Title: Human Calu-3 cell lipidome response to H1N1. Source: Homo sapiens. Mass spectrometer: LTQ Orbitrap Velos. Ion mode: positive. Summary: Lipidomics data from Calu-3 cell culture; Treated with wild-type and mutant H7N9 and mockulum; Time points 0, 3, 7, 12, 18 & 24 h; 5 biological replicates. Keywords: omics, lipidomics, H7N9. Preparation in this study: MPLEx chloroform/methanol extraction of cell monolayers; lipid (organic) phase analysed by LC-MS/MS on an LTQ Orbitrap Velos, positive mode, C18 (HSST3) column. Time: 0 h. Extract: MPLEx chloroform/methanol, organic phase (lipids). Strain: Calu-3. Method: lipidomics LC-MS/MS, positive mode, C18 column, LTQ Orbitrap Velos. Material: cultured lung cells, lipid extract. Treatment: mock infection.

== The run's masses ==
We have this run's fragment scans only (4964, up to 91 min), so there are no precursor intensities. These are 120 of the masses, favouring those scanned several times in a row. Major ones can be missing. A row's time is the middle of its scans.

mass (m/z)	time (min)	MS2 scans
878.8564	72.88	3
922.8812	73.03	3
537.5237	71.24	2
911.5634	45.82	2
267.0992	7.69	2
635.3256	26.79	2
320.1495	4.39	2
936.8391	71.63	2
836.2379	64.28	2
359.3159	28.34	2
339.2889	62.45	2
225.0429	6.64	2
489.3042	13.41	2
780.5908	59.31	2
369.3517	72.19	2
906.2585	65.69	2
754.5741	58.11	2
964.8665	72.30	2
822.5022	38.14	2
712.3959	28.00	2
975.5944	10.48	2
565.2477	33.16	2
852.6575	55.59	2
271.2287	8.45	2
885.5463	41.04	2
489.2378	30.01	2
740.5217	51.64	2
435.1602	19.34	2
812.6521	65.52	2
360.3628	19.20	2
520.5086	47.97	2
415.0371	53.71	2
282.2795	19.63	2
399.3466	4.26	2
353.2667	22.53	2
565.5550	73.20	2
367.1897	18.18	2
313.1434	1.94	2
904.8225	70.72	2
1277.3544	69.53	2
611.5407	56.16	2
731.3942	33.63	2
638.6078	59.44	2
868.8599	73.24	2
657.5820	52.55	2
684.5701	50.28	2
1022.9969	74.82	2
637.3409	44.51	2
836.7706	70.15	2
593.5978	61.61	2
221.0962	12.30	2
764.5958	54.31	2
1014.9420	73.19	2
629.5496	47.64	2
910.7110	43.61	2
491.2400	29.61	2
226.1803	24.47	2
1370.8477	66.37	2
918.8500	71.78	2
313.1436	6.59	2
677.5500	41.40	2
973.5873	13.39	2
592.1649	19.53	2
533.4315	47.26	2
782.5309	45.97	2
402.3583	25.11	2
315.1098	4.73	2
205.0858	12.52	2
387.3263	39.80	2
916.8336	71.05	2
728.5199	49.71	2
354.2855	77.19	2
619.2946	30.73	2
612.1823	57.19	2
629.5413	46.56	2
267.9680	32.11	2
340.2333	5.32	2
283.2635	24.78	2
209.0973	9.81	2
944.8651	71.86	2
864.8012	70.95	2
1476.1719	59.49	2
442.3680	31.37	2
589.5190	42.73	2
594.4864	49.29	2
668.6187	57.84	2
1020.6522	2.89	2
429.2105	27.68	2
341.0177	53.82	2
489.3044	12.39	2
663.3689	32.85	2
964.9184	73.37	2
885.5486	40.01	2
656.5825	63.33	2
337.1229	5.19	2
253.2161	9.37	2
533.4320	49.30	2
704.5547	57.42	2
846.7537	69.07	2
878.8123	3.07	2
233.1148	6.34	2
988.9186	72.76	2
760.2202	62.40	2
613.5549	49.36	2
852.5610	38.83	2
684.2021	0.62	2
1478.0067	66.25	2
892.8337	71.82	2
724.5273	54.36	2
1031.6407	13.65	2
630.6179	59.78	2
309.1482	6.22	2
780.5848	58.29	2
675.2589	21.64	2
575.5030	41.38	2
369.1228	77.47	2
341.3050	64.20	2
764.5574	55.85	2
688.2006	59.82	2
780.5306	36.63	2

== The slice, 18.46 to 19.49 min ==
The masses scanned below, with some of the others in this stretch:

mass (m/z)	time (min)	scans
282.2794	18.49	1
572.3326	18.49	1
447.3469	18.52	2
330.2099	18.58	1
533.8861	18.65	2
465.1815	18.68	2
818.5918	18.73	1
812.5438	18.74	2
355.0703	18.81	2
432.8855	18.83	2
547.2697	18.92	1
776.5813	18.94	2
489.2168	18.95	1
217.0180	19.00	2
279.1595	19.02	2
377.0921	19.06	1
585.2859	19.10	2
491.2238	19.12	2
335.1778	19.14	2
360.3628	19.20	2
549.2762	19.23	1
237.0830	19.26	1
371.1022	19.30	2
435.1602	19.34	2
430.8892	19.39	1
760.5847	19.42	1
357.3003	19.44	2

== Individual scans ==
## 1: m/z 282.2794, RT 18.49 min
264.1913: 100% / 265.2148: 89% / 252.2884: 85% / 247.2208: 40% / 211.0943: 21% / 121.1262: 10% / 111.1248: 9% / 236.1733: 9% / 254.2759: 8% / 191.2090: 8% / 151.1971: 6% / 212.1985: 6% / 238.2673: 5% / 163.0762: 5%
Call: Tentative composition C18H36NO+.

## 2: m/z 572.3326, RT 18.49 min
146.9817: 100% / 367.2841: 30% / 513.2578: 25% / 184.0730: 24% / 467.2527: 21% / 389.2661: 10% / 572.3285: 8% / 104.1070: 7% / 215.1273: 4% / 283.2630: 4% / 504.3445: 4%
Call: C27H52NNaO8P+; most likely C27H52NO8P as [M+Na]+. No structure assigned. Estimated probability 0.97. Likely class: Glycerophospholipids.
Candidates for C27H52NO8P [M+Na]+, with the chance of each: CCCCCCCCC=CCCCCCCCC(=O)OCC(COP(=O)([O-])OCC[N+](C)(C)C)OC=O, p=0.10; none of these, p=0.90
Assigned peaks: 104.1070 C5H14NO+; 146.9817 C2H5NaO4P+; 215.1273 C11H19O4+; 283.2630 C18H35O2+; 367.2841 C22H39O4+; 389.2661 C22H38NaO4+ (loss of C5H14NO4P); 467.2527 C23H41NaO6P+ (loss of C4H11NO2); 513.2578 C24H43NaO8P+ (loss of C3H9N); 572.3285 C27H52NNaO8P+ precursor

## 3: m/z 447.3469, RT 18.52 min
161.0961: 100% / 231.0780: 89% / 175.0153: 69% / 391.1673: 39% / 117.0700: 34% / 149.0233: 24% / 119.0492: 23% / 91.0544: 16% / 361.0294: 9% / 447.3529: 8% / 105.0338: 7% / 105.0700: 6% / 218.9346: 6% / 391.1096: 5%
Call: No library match. Formula: undetermined. Low-mass fragments fit 117.0700 C9H9+, 105.0700 C8H9+, 91.0544 C7H7+.

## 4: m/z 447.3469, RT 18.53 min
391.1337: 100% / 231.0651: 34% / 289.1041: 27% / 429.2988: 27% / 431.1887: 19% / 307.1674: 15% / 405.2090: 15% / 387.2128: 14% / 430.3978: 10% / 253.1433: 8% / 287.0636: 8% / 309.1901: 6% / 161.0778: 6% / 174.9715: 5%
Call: Tentative composition C28H47O4+. Much of the strong signal is not assigned to this ion.

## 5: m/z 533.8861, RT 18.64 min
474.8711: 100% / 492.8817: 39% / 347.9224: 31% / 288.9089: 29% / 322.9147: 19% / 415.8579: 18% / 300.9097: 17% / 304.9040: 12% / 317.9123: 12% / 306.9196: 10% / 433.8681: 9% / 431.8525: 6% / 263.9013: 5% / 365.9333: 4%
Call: Likely inorganic or metal-containing ion. Estimated probability 0.80.

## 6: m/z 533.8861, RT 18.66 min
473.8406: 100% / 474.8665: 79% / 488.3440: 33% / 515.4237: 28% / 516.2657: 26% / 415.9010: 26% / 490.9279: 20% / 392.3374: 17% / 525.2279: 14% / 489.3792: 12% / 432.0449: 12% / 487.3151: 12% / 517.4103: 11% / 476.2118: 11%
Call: Likely inorganic or metal-containing ion. This scan alone may not settle the call. Estimated probability 0.78.

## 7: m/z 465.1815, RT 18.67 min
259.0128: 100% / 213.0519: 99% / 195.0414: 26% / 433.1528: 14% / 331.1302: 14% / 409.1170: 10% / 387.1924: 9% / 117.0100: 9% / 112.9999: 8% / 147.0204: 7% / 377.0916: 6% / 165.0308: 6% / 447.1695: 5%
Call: Tentative composition C20H35O8P2+. Estimated probability 0.61.
Assigned peaks: 112.9999 CH6O4P+; 147.0204 C5H8O3P+; 165.0308 C5H10O4P+; 195.0414 C6H12O5P+; 259.0128 C6H13O7P2+; 377.0916 C15H23O7P2+ (loss of C5H12O); 409.1170 C16H27O8P2+ (loss of C4H8); 433.1528 C19H31O7P2+ (loss of CH4O); 447.1695 C20H33O7P2+ (loss of H2O)

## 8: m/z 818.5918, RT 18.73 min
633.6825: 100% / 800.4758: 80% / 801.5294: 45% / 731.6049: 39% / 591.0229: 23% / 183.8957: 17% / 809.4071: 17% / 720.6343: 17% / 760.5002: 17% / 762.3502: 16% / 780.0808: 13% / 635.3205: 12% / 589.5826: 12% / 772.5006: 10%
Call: Tentative composition C44H85NO10P+. This scan alone may not settle the call. Much of the strong signal is not assigned to this ion.

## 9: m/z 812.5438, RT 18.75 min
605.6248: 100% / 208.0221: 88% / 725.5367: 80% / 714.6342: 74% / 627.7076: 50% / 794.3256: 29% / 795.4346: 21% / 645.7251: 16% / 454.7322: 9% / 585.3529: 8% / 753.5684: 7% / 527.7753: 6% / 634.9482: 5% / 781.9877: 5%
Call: Tentative composition C44H79NO10P+.

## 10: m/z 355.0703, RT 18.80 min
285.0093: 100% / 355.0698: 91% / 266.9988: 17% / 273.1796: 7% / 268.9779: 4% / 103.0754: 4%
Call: Likely siloxane background ion. Estimated probability 0.95.

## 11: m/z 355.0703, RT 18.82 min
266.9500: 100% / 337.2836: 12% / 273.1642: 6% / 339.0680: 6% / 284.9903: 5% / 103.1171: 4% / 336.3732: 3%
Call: Likely siloxane background ion. This scan alone may not settle the call. Estimated probability 0.93.

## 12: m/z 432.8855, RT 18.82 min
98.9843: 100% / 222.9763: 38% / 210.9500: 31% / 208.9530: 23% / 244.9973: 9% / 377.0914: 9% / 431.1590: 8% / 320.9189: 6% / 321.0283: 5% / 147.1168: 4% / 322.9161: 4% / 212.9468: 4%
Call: Likely inorganic or metal-containing ion. Estimated probability 0.80.

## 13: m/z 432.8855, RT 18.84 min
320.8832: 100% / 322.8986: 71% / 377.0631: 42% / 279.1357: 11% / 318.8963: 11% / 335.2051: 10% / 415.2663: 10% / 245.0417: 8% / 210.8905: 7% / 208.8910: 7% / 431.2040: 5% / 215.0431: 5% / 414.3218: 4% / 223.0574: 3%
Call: Likely inorganic or metal-containing ion. This scan alone may not settle the call. Estimated probability 0.78.

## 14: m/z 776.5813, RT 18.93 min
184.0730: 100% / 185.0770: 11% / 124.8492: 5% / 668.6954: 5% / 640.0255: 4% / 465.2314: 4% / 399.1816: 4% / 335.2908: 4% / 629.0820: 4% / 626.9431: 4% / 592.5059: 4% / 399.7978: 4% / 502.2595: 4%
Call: Tentative composition C42H83NO9P+. Estimated probability 0.74. Likely class: Glycerophospholipids.
Assigned peaks: 184.0730 C5H15NO4P+

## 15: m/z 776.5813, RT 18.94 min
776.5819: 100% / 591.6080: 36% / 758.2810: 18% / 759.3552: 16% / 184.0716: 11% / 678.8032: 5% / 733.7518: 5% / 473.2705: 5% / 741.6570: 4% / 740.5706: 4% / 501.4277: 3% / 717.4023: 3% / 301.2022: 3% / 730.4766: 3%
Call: Tentative composition C42H83NO9P+. This scan alone may not settle the call.

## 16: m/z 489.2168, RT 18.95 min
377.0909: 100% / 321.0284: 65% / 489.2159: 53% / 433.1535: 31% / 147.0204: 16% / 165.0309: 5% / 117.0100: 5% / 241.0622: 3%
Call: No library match. Candidate ion formulas, none certain: C23H39O7P2+ 0.39. Neutral losses: C4H8 to 433.1535.

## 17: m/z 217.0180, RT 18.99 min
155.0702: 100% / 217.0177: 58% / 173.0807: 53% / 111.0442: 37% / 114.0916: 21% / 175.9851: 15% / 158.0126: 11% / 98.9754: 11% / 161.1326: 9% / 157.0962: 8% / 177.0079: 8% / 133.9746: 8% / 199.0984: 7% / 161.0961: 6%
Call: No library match. Formula: undetermined. Low-mass fragments fit 111.0442 C6H7O2+.

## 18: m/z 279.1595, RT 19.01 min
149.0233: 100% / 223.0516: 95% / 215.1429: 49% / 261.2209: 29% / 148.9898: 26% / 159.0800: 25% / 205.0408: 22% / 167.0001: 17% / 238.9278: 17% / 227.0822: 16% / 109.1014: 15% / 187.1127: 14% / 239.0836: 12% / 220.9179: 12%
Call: C16H23O4+; most likely C16H22O4 as [M+H]+. No structure assigned. Estimated probability 0.90. Likely class: Benzene and substituted derivatives.
Assigned peaks: 109.1014 C8H13+ (loss of C8H10O4); 149.0233 C8H5O3+ (loss of C8H18O); 159.0800 C11H11O+ (loss of C5H12O3); 187.1127 C13H15O+ (loss of C3H8O3); 215.1429 C15H19O+ (loss of CH2O2 + H2O)

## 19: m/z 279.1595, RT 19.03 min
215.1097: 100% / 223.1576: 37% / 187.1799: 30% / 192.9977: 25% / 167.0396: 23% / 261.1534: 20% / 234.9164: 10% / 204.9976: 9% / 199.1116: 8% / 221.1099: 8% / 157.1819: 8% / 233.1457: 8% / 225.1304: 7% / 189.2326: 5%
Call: Composition C16H23O4+; not identified further. This scan alone may not settle the call. Much of the strong signal is not assigned to this ion.

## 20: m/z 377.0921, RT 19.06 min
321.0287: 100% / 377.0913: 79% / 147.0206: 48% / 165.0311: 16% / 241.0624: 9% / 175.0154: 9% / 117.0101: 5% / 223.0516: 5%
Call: Likely metal adduct ion. Estimated probability 0.66.

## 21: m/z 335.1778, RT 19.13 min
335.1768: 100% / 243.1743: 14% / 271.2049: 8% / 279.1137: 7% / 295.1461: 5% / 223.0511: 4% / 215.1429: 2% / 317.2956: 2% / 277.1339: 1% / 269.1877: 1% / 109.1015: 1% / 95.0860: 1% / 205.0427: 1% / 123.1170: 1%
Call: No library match. Formula: undetermined. Low-mass fragments fit 123.1170 C9H15+, 109.1015 C8H13+, 95.0860 C7H11+.

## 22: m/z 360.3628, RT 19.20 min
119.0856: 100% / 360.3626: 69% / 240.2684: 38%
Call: Composition C25H46N+; not identified further. Estimated probability 1.00. Likely class: Benzene and substituted derivatives.
Assigned peaks: 119.0856 C9H11+; 240.2684 C16H34N+ (loss of C9H12); 360.3626 C25H46N+ precursor

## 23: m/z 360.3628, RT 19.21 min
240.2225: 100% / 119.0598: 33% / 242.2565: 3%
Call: Tentative composition C25H46N+.

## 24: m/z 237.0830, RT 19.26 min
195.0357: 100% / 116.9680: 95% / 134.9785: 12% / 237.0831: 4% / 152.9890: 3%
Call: Likely inorganic or metal-containing ion. Estimated probability 0.93.

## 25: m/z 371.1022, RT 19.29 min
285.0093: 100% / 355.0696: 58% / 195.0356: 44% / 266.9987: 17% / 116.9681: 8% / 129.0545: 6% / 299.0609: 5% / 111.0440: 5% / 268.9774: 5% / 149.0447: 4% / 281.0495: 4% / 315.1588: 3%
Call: Likely siloxane background ion. Estimated probability 0.95.

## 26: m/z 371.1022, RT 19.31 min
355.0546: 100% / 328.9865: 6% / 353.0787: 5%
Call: Likely siloxane background ion. This scan alone may not settle the call. Estimated probability 0.93.

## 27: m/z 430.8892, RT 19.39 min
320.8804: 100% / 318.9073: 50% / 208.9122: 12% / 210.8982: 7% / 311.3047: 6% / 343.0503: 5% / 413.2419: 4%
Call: Likely inorganic or metal-containing ion. This scan alone may not settle the call. Estimated probability 0.68.

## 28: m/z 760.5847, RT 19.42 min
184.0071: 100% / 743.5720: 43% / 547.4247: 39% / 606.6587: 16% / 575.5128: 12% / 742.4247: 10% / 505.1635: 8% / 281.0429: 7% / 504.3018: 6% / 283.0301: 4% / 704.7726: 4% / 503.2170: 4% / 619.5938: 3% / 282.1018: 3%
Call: Tentatively the lipid PC 34:1 (C42H83NO8P, [M]+).

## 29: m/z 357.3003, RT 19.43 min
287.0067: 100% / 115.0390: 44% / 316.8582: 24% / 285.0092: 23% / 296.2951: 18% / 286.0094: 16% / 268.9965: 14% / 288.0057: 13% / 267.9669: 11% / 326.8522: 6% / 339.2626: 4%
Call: Tentative composition C21H41O4+. This scan alone may not settle the call.

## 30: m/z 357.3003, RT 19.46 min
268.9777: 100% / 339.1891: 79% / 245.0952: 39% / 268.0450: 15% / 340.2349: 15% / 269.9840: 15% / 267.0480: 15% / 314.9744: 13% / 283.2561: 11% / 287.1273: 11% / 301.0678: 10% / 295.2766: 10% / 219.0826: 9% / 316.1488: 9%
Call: Tentative composition C21H41O4+. This scan alone may not settle the call.

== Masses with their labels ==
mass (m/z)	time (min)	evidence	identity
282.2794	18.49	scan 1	tentatively C18H36NO+
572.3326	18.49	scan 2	probably C27H52NO8P [M+Na]+
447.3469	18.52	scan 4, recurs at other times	tentatively C28H47O4+ (the spectrum may be mixed) (perhaps background, or a peak's tail)
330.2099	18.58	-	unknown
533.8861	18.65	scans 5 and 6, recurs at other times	probably an inorganic or metal-containing ion (perhaps background, or a peak's tail)
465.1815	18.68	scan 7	tentatively C20H35O8P2+
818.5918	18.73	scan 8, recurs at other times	tentatively C44H85NO10P+ (the spectrum may be mixed) (perhaps background, or a peak's tail)
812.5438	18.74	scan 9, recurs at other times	tentatively C44H79NO10P+ (perhaps background, or a peak's tail)
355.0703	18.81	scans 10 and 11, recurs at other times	probably a siloxane background ion (perhaps background, or a peak's tail)
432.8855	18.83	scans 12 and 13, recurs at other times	probably an inorganic or metal-containing ion (perhaps background, or a peak's tail)
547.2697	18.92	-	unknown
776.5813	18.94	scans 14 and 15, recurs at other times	tentatively C42H83NO9P+ (perhaps background, or a peak's tail)
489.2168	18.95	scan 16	unknown
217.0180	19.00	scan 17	unknown
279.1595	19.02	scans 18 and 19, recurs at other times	probably C16H22O4 [M+H]+ (perhaps background, or a peak's tail)
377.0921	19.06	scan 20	probably a metal adduct ion
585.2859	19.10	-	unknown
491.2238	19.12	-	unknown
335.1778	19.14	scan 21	unknown
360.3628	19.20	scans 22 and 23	C25H46N+
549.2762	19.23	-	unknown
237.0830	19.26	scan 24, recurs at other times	probably an inorganic or metal-containing ion (perhaps background, or a peak's tail)
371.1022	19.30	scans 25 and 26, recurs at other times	probably a siloxane background ion (perhaps background, or a peak's tail)
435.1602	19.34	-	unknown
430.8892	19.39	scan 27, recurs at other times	probably an inorganic or metal-containing ion (perhaps background, or a peak's tail)
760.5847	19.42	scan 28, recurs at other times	tentatively PC 34:1, C42H83NO8P [M]+ (perhaps background, or a peak's tail)
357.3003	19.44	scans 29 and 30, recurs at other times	tentatively C21H41O4+ (perhaps background, or a peak's tail)